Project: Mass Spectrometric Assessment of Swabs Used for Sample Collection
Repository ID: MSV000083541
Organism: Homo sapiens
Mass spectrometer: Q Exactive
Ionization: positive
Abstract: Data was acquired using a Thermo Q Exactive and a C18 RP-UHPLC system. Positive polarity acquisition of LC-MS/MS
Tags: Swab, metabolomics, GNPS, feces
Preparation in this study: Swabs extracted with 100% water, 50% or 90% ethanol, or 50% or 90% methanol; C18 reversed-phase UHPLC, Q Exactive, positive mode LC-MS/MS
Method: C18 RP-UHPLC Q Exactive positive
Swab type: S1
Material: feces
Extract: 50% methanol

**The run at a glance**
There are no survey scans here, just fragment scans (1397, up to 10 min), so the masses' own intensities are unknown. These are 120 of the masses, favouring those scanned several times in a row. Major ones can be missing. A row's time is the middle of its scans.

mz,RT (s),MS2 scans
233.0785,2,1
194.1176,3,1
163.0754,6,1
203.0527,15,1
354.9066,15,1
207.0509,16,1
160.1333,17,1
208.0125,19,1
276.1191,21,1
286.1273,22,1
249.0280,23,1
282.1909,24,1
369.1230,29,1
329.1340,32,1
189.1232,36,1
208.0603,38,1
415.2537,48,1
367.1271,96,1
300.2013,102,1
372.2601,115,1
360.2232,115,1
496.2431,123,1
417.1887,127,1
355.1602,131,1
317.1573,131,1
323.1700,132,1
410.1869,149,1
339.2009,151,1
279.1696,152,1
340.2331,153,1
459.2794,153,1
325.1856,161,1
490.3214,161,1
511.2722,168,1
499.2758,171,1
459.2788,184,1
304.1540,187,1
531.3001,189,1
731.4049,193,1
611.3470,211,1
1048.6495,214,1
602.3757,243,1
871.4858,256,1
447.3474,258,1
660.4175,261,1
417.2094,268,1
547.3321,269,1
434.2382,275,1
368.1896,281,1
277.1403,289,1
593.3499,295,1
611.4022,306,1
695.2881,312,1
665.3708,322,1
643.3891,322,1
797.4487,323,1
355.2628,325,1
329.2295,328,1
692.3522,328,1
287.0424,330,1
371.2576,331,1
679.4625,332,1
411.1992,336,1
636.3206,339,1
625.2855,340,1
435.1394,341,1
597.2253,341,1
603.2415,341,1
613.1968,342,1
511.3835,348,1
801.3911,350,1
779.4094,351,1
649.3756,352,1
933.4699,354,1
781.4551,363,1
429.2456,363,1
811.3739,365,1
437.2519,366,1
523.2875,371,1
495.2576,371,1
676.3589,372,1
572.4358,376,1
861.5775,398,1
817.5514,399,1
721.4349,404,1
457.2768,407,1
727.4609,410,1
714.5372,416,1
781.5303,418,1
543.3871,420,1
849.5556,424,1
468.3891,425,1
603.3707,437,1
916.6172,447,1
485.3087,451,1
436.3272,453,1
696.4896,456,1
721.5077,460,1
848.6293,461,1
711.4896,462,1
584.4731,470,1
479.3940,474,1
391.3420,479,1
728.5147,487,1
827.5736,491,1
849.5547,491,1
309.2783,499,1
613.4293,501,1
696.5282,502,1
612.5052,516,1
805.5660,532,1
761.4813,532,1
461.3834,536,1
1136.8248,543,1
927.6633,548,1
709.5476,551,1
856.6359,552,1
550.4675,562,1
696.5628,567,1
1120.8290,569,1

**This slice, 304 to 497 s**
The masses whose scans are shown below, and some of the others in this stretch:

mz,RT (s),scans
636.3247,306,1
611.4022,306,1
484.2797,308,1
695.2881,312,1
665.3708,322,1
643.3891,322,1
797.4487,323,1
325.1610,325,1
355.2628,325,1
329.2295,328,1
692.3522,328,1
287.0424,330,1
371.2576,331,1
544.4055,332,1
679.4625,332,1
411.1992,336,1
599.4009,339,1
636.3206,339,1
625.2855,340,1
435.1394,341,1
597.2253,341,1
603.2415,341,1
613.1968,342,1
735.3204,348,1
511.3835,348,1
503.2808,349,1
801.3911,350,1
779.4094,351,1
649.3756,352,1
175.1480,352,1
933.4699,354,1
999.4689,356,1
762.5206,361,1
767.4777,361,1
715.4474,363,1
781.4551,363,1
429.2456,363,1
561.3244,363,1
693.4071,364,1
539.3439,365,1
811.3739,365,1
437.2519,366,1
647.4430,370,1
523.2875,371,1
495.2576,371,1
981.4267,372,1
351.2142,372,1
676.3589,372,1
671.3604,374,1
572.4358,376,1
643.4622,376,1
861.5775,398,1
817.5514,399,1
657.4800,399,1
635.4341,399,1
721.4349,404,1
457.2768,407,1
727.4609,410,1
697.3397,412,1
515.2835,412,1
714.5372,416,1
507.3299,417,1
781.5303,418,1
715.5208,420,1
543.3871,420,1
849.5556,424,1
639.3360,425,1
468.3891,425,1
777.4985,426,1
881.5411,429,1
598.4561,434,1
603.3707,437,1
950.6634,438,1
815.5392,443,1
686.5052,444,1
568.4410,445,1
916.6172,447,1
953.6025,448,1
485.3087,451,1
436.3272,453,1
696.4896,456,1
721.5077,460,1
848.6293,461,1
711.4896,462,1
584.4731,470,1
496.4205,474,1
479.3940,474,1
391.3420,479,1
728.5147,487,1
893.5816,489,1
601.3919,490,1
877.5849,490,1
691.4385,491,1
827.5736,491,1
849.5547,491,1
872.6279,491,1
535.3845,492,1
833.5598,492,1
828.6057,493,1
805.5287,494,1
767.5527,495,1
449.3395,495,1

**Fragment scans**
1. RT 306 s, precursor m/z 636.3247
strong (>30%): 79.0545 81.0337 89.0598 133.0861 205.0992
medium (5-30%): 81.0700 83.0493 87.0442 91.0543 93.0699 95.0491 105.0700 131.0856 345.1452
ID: Low-mass fragments fit 131.0856 C10H11+, 105.0700 C8H9+, 95.0491 C6H7O+, 93.0699 C7H9+, 91.0543 C7H7+, 89.0598 C4H9O2+, 87.0442 C4H7O2+, 83.0493 C5H7O+, 81.0700 C6H9+, 81.0337 C5H5O+, 79.0545 C6H7+. Possible markers: 91.0543 (benzyl or tropylium), 89.0598 (polyethylene glycol unit). Ranked ion formulas (unconfirmed): C33H47N3NaO8+, score 0.11.

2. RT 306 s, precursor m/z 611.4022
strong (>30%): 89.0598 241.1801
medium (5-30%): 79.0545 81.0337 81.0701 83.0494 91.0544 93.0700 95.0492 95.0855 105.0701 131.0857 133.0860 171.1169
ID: Best ion formula, uncertain: C30H59O12+. Another ion of the same compound would help confirm this. (p = 0.61).
Fragment ions:
  79.0545 C6H7+
  81.0337 C5H5O+
  81.0701 C6H9+
  83.0494 C5H7O+
  89.0598 C4H9O2+
  91.0544 C7H7+
  93.0700 C7H9+
  95.0492 C6H7O+
  95.0855 C7H11+
  105.0701 C8H9+
  131.0857 C10H11+
  171.1169 C13H15+
  241.1801 C14H25O3+

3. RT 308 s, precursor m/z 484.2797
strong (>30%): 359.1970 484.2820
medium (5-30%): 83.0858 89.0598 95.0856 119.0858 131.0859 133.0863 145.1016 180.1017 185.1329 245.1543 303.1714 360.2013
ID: Low-mass fragments fit 145.1016 C11H13+, 131.0859 C10H11+, 119.0858 C9H11+, 95.0856 C7H11+, 89.0598 C4H9O2+, 83.0858 C6H11+. Possible markers: 89.0598 (polyethylene glycol unit).

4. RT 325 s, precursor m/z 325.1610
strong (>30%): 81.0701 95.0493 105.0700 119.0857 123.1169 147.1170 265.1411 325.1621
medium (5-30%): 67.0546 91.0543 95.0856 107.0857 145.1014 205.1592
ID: Likely formula C15H26O6 ([M+Na]+, ion C15H26NaO6+). (p = 0.78).
Fragment ions:
  67.0546 C5H7+
  81.0701 C6H9+
  91.0543 C7H7+
  95.0493 C6H7O+
  95.0856 C7H11+
  105.0700 C8H9+
  107.0857 C8H11+
  119.0857 C9H11+
  123.1169 C9H15+
  145.1014 C11H13+
  147.1170 C11H15+
  205.1592 C14H21O+
  265.1411 C13H22NaO4+ (loss of C2H4O2)
  325.1621 C15H26NaO6+ (precursor)

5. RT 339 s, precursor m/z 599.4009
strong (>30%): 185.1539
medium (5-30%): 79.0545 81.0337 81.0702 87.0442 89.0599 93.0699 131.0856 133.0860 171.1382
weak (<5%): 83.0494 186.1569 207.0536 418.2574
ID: Low-mass fragments fit 171.1382 C10H19O2+, 131.0856 C10H11+, 93.0699 C7H9+, 89.0599 C4H9O2+, 87.0442 C4H7O2+, 81.0702 C6H9+, 81.0337 C5H5O+, 79.0545 C6H7+. Possible markers: 89.0599 (polyethylene glycol unit).

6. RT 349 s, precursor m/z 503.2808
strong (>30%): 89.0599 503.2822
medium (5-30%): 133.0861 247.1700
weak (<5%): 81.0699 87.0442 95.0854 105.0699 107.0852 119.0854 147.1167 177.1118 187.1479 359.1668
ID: Best ion formula, uncertain: C23H44NaO10+. Another ion of the same compound would help confirm this. (p = 0.74).
Fragment ions:
  81.0699 C6H9+
  87.0442 C4H7O2+
  89.0599 C4H9O2+
  95.0854 C7H11+
  105.0699 C8H9+
  107.0852 C8H11+
  119.0854 C9H11+
  147.1167 C11H15+
  187.1479 C14H19+
  247.1700 C16H23O2+
  359.1668 C15H28NaO8+
  503.2822 C23H44NaO10+ (precursor)

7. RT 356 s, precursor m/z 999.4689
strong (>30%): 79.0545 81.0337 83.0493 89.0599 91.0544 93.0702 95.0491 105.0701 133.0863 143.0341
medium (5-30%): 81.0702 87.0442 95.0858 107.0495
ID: Low-mass fragments fit 143.0341 C6H7O4+, 107.0495 C7H7O+, 105.0701 C8H9+, 95.0858 C7H11+, 95.0491 C6H7O+, 93.0702 C7H9+, 91.0544 C7H7+, 89.0599 C4H9O2+, 87.0442 C4H7O2+, 83.0493 C5H7O+, 81.0702 C6H9+, 81.0337 C5H5O+, 79.0545 C6H7+. Possible markers: 91.0544 (benzyl or tropylium), 89.0599 (polyethylene glycol unit).

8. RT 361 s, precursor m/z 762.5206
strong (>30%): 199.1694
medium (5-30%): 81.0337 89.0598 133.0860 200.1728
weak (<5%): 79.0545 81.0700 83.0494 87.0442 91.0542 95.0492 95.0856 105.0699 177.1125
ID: [M+NH4]+ of C36H72O15, probably CCCCCCCCCC(=O)OCCOCCOCCOCCOCCOCCOCCOCCOCCOCCOCCOCCOCCO. (p = 0.70).
Structure candidates for C36H72O15 [M+NH4]+, most likely first:
  CCCCCCCCCC(=O)OCCOCCOCCOCCOCCOCCOCCOCCOCCOCCOCCOCCOCCO 70%
  something else 30%
Fragment ions:
  81.0337 C5H5O+
  87.0442 C4H7O2+
  89.0598 C4H9O2+ (*CCOCCO)
  199.1694 C12H23O2+ (*CCOC(=O)CCCCCCCCC)

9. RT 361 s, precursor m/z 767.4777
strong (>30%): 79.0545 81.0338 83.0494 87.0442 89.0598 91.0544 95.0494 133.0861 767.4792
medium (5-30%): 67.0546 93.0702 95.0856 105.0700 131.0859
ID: Comes out with scan 8, and together they fit one molecule, C36H72O15, as [M+NH4]+ there and [M+Na]+ here. So this ion is probably C36H72NaO15+.
Fragment ions:
  67.0546 C5H7+
  79.0545 C6H7+
  81.0338 C5H5O+
  83.0494 C5H7O+
  87.0442 C4H7O2+
  89.0598 C4H9O2+
  91.0544 C7H7+
  93.0702 C7H9+
  95.0494 C6H7O+
  95.0856 C7H11+
  105.0700 C8H9+
  131.0859 C10H11+
  767.4792 C36H72NaO15+ (precursor)

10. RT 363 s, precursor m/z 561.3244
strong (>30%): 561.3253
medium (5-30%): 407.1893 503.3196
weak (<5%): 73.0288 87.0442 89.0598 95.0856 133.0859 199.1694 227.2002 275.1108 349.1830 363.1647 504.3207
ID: [M+Na]+ of C26H50O11, probably CCCCCCCCCC(=O)OCCOCCOCCOCCOCCOCCOCCOCC(=O)O. (p = 0.74).
Structure candidates for C26H50O11 [M+Na]+, most likely first:
  CCCCCCCCCC(=O)OCCOCCOCCOCCOCCOCCOCCOCC(=O)O 74%
  something else 26%
Fragment ions:
  73.0288 C3H5O2+
  87.0442 C4H7O2+
  89.0598 C4H9O2+
  95.0856 C7H11+
  199.1694 C12H23O2+ (*CCOC(=O)CCCCCCCCC)
  227.2002 C14H27O2+
  275.1108 C10H20NaO7+
  349.1830 C14H30NaO8+
  363.1647 C16H27O9+
  407.1893 C16H32NaO10+
  503.3196 C24H48NaO9+ (loss of C2H2O2)
  561.3253 C26H50NaO11+ (precursor)

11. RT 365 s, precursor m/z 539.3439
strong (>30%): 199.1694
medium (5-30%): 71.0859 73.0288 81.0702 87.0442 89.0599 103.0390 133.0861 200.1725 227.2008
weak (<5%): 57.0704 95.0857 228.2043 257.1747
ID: Comes out with scan 10, and the two masses fit one molecule, C26H50O11, as [M+Na]+ there and [M+H]+ here. From this scan alone: Low-mass fragments fit 103.0390 C4H7O3+, 89.0599 C4H9O2+, 87.0442 C4H7O2+, 81.0702 C6H9+, 73.0288 C3H5O2+, 71.0859 C5H11+. Possible markers: 89.0599 (polyethylene glycol unit). Ranked ion formulas (unconfirmed): C27H47N4O7+, score 0.24.

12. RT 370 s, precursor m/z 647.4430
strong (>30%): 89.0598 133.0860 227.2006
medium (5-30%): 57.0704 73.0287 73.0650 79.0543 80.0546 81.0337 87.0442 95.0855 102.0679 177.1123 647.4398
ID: Low-mass fragments fit 95.0855 C7H11+, 89.0598 C4H9O2+, 87.0442 C4H7O2+, 81.0337 C5H5O+, 79.0543 C6H7+, 73.0650 C4H9O+, 73.0287 C3H5O2+, 57.0704 C4H9+. Possible markers: 89.0598 (polyethylene glycol unit).

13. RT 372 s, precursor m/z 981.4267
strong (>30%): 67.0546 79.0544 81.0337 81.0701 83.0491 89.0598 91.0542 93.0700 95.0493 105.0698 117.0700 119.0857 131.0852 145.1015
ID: Low-mass fragments fit 145.1015 C11H13+, 131.0852 C10H11+, 119.0857 C9H11+, 117.0700 C9H9+, 105.0698 C8H9+, 95.0493 C6H7O+, 93.0700 C7H9+, 91.0542 C7H7+, 89.0598 C4H9O2+, 83.0491 C5H7O+, 81.0701 C6H9+, 81.0337 C5H5O+, 79.0544 C6H7+, 67.0546 C5H7+. Possible markers: 91.0542 (benzyl or tropylium), 89.0598 (polyethylene glycol unit).

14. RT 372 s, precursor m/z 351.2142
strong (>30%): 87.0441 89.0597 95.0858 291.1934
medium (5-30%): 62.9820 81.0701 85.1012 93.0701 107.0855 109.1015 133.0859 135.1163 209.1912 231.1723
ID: Likely formula C18H32O5 ([M+Na]+, ion C18H32NaO5+). This scan alone may not settle the call. (p = 0.88).
Fragment ions:
  81.0701 C6H9+
  85.1012 C6H13+
  87.0441 C4H7O2+
  93.0701 C7H9+
  95.0858 C7H11+
  107.0855 C8H11+
  109.1015 C8H13+
  135.1163 C10H15+
  231.1723 C14H24NaO+
  291.1934 C16H28NaO3+ (loss of C2H4O2)

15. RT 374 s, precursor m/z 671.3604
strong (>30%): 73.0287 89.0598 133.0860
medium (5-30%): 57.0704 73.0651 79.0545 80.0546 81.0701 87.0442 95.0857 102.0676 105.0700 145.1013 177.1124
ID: Low-mass fragments fit 145.1013 C11H13+, 105.0700 C8H9+, 95.0857 C7H11+, 89.0598 C4H9O2+, 87.0442 C4H7O2+, 81.0701 C6H9+, 79.0545 C6H7+, 73.0651 C4H9O+, 73.0287 C3H5O2+, 57.0704 C4H9+. Possible markers: 89.0598 (polyethylene glycol unit). Ranked ion formulas (unconfirmed): C38H55O8S+, score 0.38; C32H56NaO13+, score 0.14.

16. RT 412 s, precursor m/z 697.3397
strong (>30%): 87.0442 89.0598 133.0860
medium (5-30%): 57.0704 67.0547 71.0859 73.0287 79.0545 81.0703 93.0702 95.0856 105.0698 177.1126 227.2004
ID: Low-mass fragments fit 105.0698 C8H9+, 95.0856 C7H11+, 93.0702 C7H9+, 89.0598 C4H9O2+, 87.0442 C4H7O2+, 81.0703 C6H9+, 79.0545 C6H7+, 73.0287 C3H5O2+, 71.0859 C5H11+, 67.0547 C5H7+, 57.0704 C4H9+. Possible markers: 89.0598 (polyethylene glycol unit). Ranked ion formulas (unconfirmed): C33H54NaO14+, score 0.32.

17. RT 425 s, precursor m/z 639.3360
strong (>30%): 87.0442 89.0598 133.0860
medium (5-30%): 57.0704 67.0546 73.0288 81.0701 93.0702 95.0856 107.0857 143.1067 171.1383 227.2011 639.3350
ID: Ranked ion formulas (unconfirmed): C33H51O12+, score 0.55. If right, neutral C33H50O12, [M+H]+. Under C33H51O12+: fragments: 227.2011 C14H27O2+, 171.1383 C10H19O2+, 143.1067 C8H15O2+, 107.0857 C8H11+, 95.0856 C7H11+, 93.0702 C7H9+, 89.0598 C4H9O2+, 87.0442 C4H7O2+, 81.0701 C6H9+, 73.0288 C3H5O2+, 67.0546 C5H7+, 57.0704 C4H9+. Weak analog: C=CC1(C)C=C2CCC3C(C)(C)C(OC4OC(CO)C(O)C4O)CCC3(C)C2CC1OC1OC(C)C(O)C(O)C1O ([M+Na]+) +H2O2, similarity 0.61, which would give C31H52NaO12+.

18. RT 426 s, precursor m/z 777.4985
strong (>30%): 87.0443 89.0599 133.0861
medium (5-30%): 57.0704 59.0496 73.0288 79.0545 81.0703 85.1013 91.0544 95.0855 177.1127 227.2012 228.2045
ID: Low-mass fragments fit 95.0855 C7H11+, 91.0544 C7H7+, 89.0599 C4H9O2+, 87.0443 C4H7O2+, 85.1013 C6H13+, 81.0703 C6H9+, 79.0545 C6H7+, 73.0288 C3H5O2+, 59.0496 C3H7O+, 57.0704 C4H9+. Possible markers: 89.0599 (polyethylene glycol unit).

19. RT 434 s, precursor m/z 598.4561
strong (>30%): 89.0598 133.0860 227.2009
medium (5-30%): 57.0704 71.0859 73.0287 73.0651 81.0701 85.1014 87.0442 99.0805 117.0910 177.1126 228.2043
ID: Low-mass fragments fit 117.0910 C6H13O2+, 99.0805 C6H11O+, 89.0598 C4H9O2+, 87.0442 C4H7O2+, 85.1014 C6H13+, 81.0701 C6H9+, 73.0651 C4H9O+, 73.0287 C3H5O2+, 71.0859 C5H11+, 57.0704 C4H9+. Possible markers: 89.0598 (polyethylene glycol unit).

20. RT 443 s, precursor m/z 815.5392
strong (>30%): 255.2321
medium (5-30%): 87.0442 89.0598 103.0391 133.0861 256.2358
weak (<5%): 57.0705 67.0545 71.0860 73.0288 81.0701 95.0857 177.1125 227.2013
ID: Best ion formula, uncertain: C40H79O16+. (p = 0.65).
Fragment ions:
  87.0442 C4H7O2+
  89.0598 C4H9O2+
  103.0391 C4H7O3+
  255.2321 C16H31O2+

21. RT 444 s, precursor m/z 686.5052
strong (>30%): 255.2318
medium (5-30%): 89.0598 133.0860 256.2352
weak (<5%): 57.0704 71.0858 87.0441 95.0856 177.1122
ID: [M+NH4]+ of C34H68O12; a weak lead is CCCCCCCCCCCCCC(=O)OCCOCCOCCOCCOCCOCCOCCOCCOCCOCCO or something close to it. (p = 0.52). Likely class: Fatty Acyls.
Structure candidates for C34H68O12 [M+NH4]+, most likely first:
  CCCCCCCCCCCCCC(=O)OCCOCCOCCOCCOCCOCCOCCOCCOCCOCCO 37%
  something else 63%
Fragment ions:
  89.0598 C4H9O2+
  255.2318 C16H31O2+

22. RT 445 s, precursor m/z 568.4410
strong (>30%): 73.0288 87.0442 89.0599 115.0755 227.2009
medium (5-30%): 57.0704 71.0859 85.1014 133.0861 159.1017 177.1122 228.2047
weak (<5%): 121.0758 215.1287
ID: Ranked ion formulas (unconfirmed): C29H62NO9+, score 0.77. If right, neutral C29H58O9, [M+NH4]+. Under C29H62NO9+: assigned ions: 227.2009 C14H27O2+, 215.1287 C11H19O4+, 159.1017 C8H15O3+, 115.0755 C6H11O2+, 89.0599 C4H9O2+, 87.0442 C4H7O2+, 85.1014 C6H13+, 73.0288 C3H5O2+, 71.0859 C5H11+, 57.0704 C4H9+.

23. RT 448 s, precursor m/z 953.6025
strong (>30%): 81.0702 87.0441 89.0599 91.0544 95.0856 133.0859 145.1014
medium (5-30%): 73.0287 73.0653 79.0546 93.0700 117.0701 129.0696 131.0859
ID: Low-mass fragments fit 145.1014 C11H13+, 131.0859 C10H11+, 129.0696 C10H9+, 117.0701 C9H9+, 95.0856 C7H11+, 93.0700 C7H9+, 91.0544 C7H7+, 89.0599 C4H9O2+, 87.0441 C4H7O2+, 81.0702 C6H9+, 79.0546 C6H7+, 73.0653 C4H9O+, 73.0287 C3H5O2+. Possible markers: 91.0544 (benzyl or tropylium), 89.0599 (polyethylene glycol unit).

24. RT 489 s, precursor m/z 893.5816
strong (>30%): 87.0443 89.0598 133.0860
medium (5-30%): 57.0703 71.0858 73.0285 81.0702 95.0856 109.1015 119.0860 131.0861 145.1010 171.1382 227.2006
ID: Likely formula C44H86O16 ([M+Na]+, ion C44H86NaO16+). Another ion of the same compound would help confirm this. (p = 0.70).
Fragment ions:
  57.0703 C4H9+
  71.0858 C5H11+
  73.0285 C3H5O2+
  81.0702 C6H9+
  87.0443 C4H7O2+
  89.0598 C4H9O2+
  95.0856 C7H11+
  109.1015 C8H13+
  119.0860 C9H11+
  131.0861 C10H11+
  145.1010 C11H13+
  171.1382 C10H19O2+
  227.2006 C14H27O2+

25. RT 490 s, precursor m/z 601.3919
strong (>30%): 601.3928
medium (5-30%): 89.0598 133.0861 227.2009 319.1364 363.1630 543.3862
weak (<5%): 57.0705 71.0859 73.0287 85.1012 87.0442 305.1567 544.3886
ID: [M+Na]+ of C30H58O10; probably CCCCCCCCCCCCCCCC(=O)OCCOCCOCCOCCOCCOCCOCC(=O)O or a near isomer. (p = 0.72).
Fragment ions:
  57.0705 C4H9+
  71.0859 C5H11+
  73.0287 C3H5O2+
  85.1012 C6H13+
  87.0442 C4H7O2+
  89.0598 C4H9O2+
  227.2009 C14H27O2+
  305.1567 C12H26NaO7+
  319.1364 C12H24NaO8+
  363.1630 C14H28NaO9+
  543.3862 C28H56NaO8+ (loss of C2H2O2)
  601.3928 C30H58NaO10+ (precursor)

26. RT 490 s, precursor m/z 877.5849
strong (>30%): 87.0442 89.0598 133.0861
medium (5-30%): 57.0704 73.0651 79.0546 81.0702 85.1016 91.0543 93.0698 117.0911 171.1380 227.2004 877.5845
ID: Best ion formula, uncertain: C44H86NaO15+. Another ion of the same compound would help confirm this. (p = 0.68).
Fragment ions:
  57.0704 C4H9+
  73.0651 C4H9O+
  79.0546 C6H7+
  81.0702 C6H9+
  85.1016 C6H13+
  87.0442 C4H7O2+
  89.0598 C4H9O2+
  91.0543 C7H7+
  93.0698 C7H9+
  117.0911 C6H13O2+
  171.1380 C10H19O2+
  227.2004 C14H27O2+
  877.5845 C44H86NaO15+ (precursor)

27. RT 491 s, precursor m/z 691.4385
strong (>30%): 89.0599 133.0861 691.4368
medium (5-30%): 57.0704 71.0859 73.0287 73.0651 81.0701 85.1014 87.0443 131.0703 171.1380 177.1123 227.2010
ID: Low-mass fragments fit 171.1380 C10H19O2+, 131.0703 C6H11O3+, 89.0599 C4H9O2+, 87.0443 C4H7O2+, 85.1014 C6H13+, 81.0701 C6H9+, 73.0651 C4H9O+, 73.0287 C3H5O2+, 71.0859 C5H11+, 57.0704 C4H9+. Possible markers: 89.0599 (polyethylene glycol unit). Ranked ion formulas (unconfirmed): C39H63O10+, score 0.14.

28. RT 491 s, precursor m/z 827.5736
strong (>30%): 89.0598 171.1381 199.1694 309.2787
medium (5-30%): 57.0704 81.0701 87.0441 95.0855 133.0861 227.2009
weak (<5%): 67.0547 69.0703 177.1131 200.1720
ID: Best ion formula, uncertain: C42H83O15+. Another ion of the same compound would help confirm this. (p = 0.57).
Fragment ions:
  57.0704 C4H9+
  67.0547 C5H7+
  69.0703 C5H9+
  81.0701 C6H9+
  87.0441 C4H7O2+
  89.0598 C4H9O2+
  95.0855 C7H11+
  171.1381 C10H19O2+
  199.1694 C12H23O2+
  227.2009 C14H27O2+
  309.2787 C20H37O2+

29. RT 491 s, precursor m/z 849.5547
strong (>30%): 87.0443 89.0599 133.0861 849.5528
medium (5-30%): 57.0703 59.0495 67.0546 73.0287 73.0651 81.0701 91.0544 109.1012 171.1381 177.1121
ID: [M+Na]+ of C42H82O15; a weak lead is CCCCCCCCCC(=O)OCCOCCOCCOCCOCCOCCOCCOCCOCCOCCOCCOCCOC(=O)CCCCCCC or something close to it. Another ion of the same compound would help confirm this. (p = 0.51).
Fragment ions:
  57.0703 C4H9+
  59.0495 C3H7O+
  67.0546 C5H7+
  73.0287 C3H5O2+
  73.0651 C4H9O+
  81.0701 C6H9+
  87.0443 C4H7O2+
  89.0599 C4H9O2+
  91.0544 C7H7+
  109.1012 C8H13+
  171.1381 C10H19O2+
  849.5528 C42H82NaO15+ (precursor)

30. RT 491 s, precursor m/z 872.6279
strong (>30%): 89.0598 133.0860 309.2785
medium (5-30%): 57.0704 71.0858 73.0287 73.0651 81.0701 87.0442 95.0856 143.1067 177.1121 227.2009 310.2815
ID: Likely formula C44H86O15 ([M+NH4]+, ion C44H90NO15+). (p = 0.71).
Structure candidates for C44H86O15 [M+NH4]+, most likely first:
  CCCCCCCCC=CCCCCCCCC(=O)OCCOCCOCCOCCOCCOCCOCCOCCOCCOCCOCCOCCOCCO (in silico) 19%
  something else 81%
Fragment ions:
  57.0704 C4H9+
  71.0858 C5H11+
  73.0287 C3H5O2+
  73.0651 C4H9O+
  81.0701 C6H9+
  87.0442 C4H7O2+
  89.0598 C4H9O2+
  95.0856 C7H11+
  143.1067 C8H15O2+
  227.2009 C14H27O2+
  309.2785 C20H37O2+

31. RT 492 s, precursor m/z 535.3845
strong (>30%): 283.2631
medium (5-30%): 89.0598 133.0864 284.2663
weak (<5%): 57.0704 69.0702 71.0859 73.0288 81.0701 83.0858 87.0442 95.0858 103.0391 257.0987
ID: [M+H]+ of C28H54O9; a weak lead is CCCCCCCCCCCCCCCC(=O)OCCOCCOCCOCCOCCOCC(=O)O or something close to it. (p = 0.60).
Fragment ions:
  57.0704 C4H9+
  87.0442 C4H7O2+
  89.0598 C4H9O2+
  283.2631 C18H35O2+

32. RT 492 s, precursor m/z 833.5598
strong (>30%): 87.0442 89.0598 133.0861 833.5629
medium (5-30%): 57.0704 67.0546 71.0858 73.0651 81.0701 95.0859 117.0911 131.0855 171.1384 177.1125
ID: [M+Na]+ of C42H82O14; a weak lead is CCCCCCCCC=CCCCCCCCC(=O)OCCOCCOCCOCCOCCOCCOCCOCCOCCOCCOCCOCCO or something close to it. Another ion of the same compound would help confirm this. (p = 0.60).
Fragment ions:
  57.0704 C4H9+
  67.0546 C5H7+
  71.0858 C5H11+
  73.0651 C4H9O+
  81.0701 C6H9+
  87.0442 C4H7O2+
  89.0598 C4H9O2+
  95.0859 C7H11+
  117.0911 C6H13O2+
  131.0855 C10H11+
  171.1384 C10H19O2+
  833.5629 C42H82NaO14+ (precursor)

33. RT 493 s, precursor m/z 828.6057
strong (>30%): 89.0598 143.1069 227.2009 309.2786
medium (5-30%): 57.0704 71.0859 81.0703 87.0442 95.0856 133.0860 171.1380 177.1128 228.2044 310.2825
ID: Comes out with scan 32, and together they fit one molecule, C42H82O14, as [M+Na]+ there and [M+NH4]+ here. [M+NH4]+ of C42H82O14; a weak lead is CCCCCCCCC=CCCCCCCCC(=O)OCCOCCOCCOCCOCCOCCOCCOCCOCCOCCOCCOCCO or something close to it. This scan alone may not settle the call. (p = 0.60).
Fragment ions:
  57.0704 C4H9+
  71.0859 C5H11+
  81.0703 C6H9+
  87.0442 C4H7O2+
  89.0598 C4H9O2+
  95.0856 C7H11+
  143.1069 C8H15O2+
  171.1380 C10H19O2+
  227.2009 C14H27O2+
  309.2786 C20H37O2+

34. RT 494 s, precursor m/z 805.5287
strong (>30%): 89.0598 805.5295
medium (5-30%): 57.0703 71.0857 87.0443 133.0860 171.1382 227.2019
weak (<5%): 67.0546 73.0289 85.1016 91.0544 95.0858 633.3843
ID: [M+Na]+ of C40H78O14; a weak lead is CCCCCCCCCCCC(=O)OCCOCCOCCOCCOCCOCCOCCOCCOCCOCCOCCOC(=O)CCCCC or something close to it. Another ion of the same compound would help confirm this. (p = 0.50).
Fragment ions:
  57.0703 C4H9+
  67.0546 C5H7+
  71.0857 C5H11+
  73.0289 C3H5O2+
  85.1016 C6H13+
  87.0443 C4H7O2+
  89.0598 C4H9O2+
  91.0544 C7H7+
  95.0858 C7H11+
  171.1382 C10H19O2+
  633.3843 C30H58NaO12+
  805.5295 C40H78NaO14+ (precursor)

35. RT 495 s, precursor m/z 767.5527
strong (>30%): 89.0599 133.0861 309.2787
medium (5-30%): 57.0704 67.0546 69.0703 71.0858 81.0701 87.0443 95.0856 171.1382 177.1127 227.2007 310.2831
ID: Best ion formula, uncertain: C40H79O13+. (p = 0.57).
Structure candidates for C40H78O13 [M+H]+, most likely first:
  CCCCCCCCC=CCCCCCCCC(=O)OCCOCCOCCOCCOCCOCCOCCOCCOCCOCCOCCO (in silico) 14%
  something else 86%
Fragment ions:
  57.0704 C4H9+
  67.0546 C5H7+
  69.0703 C5H9+
  71.0858 C5H11+
  81.0701 C6H9+
  87.0443 C4H7O2+
  89.0599 C4H9O2+
  95.0856 C7H11+
  171.1382 C10H19O2+
  227.2007 C14H27O2+
  309.2787 C20H37O2+

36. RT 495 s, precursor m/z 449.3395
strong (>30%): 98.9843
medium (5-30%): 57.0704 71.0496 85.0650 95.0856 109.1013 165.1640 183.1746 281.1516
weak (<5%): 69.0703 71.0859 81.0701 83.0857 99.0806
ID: Best ion formula, uncertain: C29H46NaO2+. Another ion of the same compound would help confirm this. (p = 0.83).
Fragment ions:
  57.0704 C4H9+
  71.0496 C4H7O+
  71.0859 C5H11+
  81.0701 C6H9+
  83.0857 C6H11+
  85.0650 C5H9O+
  95.0856 C7H11+
  99.0806 C6H11O+
  109.1013 C8H13+
  165.1640 C12H21+
  183.1746 C12H23O+
  281.1516 C17H22NaO2+

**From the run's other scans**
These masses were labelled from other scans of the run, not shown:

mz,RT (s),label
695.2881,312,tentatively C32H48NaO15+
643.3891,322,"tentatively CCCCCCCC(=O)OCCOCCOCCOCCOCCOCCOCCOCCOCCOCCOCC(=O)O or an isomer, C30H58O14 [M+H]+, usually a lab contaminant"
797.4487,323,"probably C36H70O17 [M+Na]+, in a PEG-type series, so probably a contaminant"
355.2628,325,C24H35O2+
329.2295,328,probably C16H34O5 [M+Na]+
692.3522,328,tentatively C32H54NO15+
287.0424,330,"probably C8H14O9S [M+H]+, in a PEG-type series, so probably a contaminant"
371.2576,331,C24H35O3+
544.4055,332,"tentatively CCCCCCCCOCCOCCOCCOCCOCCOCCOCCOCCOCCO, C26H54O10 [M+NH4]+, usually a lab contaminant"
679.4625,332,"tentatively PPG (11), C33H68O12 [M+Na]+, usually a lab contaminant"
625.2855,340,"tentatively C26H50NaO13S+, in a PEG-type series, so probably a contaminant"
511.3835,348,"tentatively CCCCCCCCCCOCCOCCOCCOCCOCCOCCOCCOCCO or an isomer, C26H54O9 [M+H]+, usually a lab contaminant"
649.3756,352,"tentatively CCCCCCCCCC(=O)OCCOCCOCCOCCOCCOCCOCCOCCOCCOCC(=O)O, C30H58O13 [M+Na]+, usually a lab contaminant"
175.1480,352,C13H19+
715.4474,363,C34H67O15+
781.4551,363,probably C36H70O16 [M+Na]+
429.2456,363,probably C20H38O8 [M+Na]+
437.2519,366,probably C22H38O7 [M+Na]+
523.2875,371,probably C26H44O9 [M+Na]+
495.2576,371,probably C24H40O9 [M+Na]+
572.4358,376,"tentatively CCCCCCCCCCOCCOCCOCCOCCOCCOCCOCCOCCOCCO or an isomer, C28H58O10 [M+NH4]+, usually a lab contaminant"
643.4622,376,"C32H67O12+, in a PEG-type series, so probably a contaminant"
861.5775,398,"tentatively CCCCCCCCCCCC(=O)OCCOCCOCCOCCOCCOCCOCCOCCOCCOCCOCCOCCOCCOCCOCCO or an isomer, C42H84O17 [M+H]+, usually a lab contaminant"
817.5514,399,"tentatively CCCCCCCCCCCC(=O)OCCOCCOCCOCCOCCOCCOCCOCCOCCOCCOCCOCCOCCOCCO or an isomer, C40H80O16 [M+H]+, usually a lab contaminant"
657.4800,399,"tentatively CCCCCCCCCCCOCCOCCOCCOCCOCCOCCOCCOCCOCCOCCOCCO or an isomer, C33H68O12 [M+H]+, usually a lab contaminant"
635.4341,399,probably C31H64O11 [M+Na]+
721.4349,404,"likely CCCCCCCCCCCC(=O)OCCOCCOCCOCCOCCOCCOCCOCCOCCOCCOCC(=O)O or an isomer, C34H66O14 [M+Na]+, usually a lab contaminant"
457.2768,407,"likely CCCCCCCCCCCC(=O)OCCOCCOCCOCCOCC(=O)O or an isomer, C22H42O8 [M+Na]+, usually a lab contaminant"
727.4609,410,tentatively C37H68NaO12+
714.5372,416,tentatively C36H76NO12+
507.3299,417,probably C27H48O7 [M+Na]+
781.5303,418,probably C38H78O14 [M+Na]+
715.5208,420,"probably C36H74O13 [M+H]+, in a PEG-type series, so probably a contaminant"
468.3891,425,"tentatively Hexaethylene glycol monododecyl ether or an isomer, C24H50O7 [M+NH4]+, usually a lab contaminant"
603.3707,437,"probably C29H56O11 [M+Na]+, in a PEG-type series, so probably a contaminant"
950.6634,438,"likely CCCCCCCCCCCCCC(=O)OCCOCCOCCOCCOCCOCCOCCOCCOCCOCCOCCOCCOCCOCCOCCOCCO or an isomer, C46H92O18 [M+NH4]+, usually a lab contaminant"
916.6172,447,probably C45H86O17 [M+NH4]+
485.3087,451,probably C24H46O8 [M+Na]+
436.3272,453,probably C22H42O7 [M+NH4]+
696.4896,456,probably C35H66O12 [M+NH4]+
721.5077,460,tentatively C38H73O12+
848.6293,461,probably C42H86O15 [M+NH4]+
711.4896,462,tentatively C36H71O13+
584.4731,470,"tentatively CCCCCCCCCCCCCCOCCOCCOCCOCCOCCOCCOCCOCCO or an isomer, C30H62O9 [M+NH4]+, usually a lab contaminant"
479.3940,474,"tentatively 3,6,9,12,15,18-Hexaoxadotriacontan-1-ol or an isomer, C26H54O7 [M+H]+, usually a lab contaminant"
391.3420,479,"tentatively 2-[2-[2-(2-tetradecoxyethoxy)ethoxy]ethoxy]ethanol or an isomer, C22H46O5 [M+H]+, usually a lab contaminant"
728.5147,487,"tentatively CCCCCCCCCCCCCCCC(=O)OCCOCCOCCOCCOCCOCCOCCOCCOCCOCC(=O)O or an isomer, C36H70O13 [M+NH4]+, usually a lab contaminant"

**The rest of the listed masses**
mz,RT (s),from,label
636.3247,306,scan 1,unassigned
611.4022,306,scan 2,tentatively C30H59O12+
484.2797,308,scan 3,unassigned
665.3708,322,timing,"probably [M+Na]+ of the molecule that gives 643.3891 (C30H58O14), usually a lab contaminant"
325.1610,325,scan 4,probably C15H26O6 [M+Na]+
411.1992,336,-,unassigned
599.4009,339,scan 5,unassigned
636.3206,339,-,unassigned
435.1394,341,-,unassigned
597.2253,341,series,"probably a PEG-type polymer or detergent, one of a series 44.026 Da apart in neutral mass"
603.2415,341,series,"probably a PEG-type polymer or detergent, one of a series 44.026 Da apart in neutral mass"
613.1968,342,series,"probably a PEG-type polymer or detergent, one of a series 44.026 Da apart in neutral mass"
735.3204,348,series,"probably a PEG-type polymer or detergent, one of a series 44.026 Da apart in neutral mass"
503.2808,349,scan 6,tentatively C23H44NaO10+
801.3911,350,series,"probably a PEG-type polymer or detergent, one of a series 44.026 Da apart in neutral mass"
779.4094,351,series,"probably a PEG-type polymer or detergent, one of a series 44.026 Da apart in neutral mass"
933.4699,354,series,"probably a PEG-type polymer or detergent, one of a series 44.026 Da apart in neutral mass"
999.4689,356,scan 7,unassigned
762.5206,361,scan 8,"likely CCCCCCCCCC(=O)OCCOCCOCCOCCOCCOCCOCCOCCOCCOCCOCCOCCOCCO, C36H72O15 [M+NH4]+, usually a lab contaminant"
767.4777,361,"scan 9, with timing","probably [M+Na]+ of the molecule that gives 762.5206 (C36H72O15), usually a lab contaminant"
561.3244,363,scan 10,"likely CCCCCCCCCC(=O)OCCOCCOCCOCCOCCOCCOCCOCC(=O)O, C26H50O11 [M+Na]+, usually a lab contaminant"
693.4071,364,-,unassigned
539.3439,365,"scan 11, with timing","probably [M+H]+ of the molecule that gives 561.3244 (likely CCCCCCCCCC(=O)OCCOCCOCCOCCOCCOCCOCCOCC(=O)O), usually a lab contaminant"
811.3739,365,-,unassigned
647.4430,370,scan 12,unassigned
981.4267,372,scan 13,unassigned
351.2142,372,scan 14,probably C18H32O5 [M+Na]+
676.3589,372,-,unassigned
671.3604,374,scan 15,unassigned
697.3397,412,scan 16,unassigned
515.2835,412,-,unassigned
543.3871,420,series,"probably a PEG-type polymer or detergent, one of a series 44.026 Da apart in neutral mass"
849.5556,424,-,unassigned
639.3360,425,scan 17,unassigned
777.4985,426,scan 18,unassigned
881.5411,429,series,"probably a PEG-type polymer or detergent, one of a series 44.026 Da apart in neutral mass"
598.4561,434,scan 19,unassigned
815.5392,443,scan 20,tentatively C40H79O16+
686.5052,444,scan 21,"tentatively CCCCCCCCCCCCCC(=O)OCCOCCOCCOCCOCCOCCOCCOCCOCCOCCO or an isomer, C34H68O12 [M+NH4]+, usually a lab contaminant"
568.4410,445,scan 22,unassigned
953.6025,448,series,"probably a PEG-type polymer or detergent, one of a series 44.026 Da apart in neutral mass"
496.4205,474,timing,"probably [M+NH4]+ of the molecule that gives 479.3940 (tentatively 3,6,9,12,15,18-Hexaoxadotriacontan-1-ol or an isomer), usually a lab contaminant"
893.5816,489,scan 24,probably C44H86O16 [M+Na]+
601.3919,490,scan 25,"likely CCCCCCCCCCCCCCCC(=O)OCCOCCOCCOCCOCCOCCOCC(=O)O or an isomer, C30H58O10 [M+Na]+, usually a lab contaminant"
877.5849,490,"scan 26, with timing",probably [M+Na]+ of the molecule that gives 872.6279 (C44H86O15)
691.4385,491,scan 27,unassigned
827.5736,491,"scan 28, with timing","probably [M+H]+ of the molecule that gives 849.5547 (C42H82O15), usually a lab contaminant"
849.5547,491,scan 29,"tentatively CCCCCCCCCC(=O)OCCOCCOCCOCCOCCOCCOCCOCCOCCOCCOCCOCCOC(=O)CCCCCCC or an isomer, C42H82O15 [M+Na]+, usually a lab contaminant"
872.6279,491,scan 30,probably C44H86O15 [M+NH4]+
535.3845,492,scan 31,"tentatively CCCCCCCCCCCCCCCC(=O)OCCOCCOCCOCCOCCOCC(=O)O or an isomer, C28H54O9 [M+H]+, usually a lab contaminant"
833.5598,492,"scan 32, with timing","probably [M+Na]+ of the molecule that gives 828.6057 (C42H82O14), usually a lab contaminant"
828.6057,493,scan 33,"tentatively CCCCCCCCC=CCCCCCCCC(=O)OCCOCCOCCOCCOCCOCCOCCOCCOCCOCCOCCOCCO or an isomer, C42H82O14 [M+NH4]+, usually a lab contaminant"
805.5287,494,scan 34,"tentatively CCCCCCCCCCCC(=O)OCCOCCOCCOCCOCCOCCOCCOCCOCCOCCOCCOC(=O)CCCCC or an isomer, C40H78O14 [M+Na]+, usually a lab contaminant"
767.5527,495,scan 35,tentatively C40H79O13+
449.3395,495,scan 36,tentatively C29H46NaO2+

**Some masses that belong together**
- At 322 s, 2 masses probably come from one molecule, tentatively CCCCCCCC(=O)OCCOCCOCCOCCOCCOCCOCCOCCOCCOCCOCC(=O)O or an isomer (C30H58O14), usually a lab contaminant: 643.3891 [M+H]+ and 665.3708 [M+Na]+.
- At 361 s, 2 masses probably come from one molecule, likely CCCCCCCCCC(=O)OCCOCCOCCOCCOCCOCCOCCOCCOCCOCCOCCOCCOCCO (C36H72O15), usually a lab contaminant: 762.5206 [M+NH4]+ and 767.4777 [M+Na]+.
- At 363 s, 2 masses probably come from one molecule, likely CCCCCCCCCC(=O)OCCOCCOCCOCCOCCOCCOCCOCC(=O)O (C26H50O11), usually a lab contaminant: 561.3244 [M+Na]+ and 539.3439 [M+H]+.
- At 474 s, 2 masses probably come from one molecule, tentatively 3,6,9,12,15,18-Hexaoxadotriacontan-1-ol or an isomer (C26H54O7), usually a lab contaminant: 479.3940 [M+H]+ and 496.4205 [M+NH4]+.
- At 491 s, 2 masses probably come from one molecule, tentatively CCCCCCCCCC(=O)OCCOCCOCCOCCOCCOCCOCCOCCOCCOCCOCCOCCOC(=O)CCCCCCC or an isomer (C42H82O15), usually a lab contaminant: 849.5547 [M+Na]+ and 827.5736 [M+H]+.
- At 491 s, 2 masses probably come from one molecule, C44H86O15: 872.6279 [M+NH4]+ and 877.5849 [M+Na]+.
- At 493 s, 2 masses probably come from one molecule, tentatively CCCCCCCCC=CCCCCCCCC(=O)OCCOCCOCCOCCOCCOCCOCCOCCOCCOCCOCCOCCO or an isomer (C42H82O14), usually a lab contaminant: 828.6057 [M+NH4]+ and 833.5598 [M+Na]+.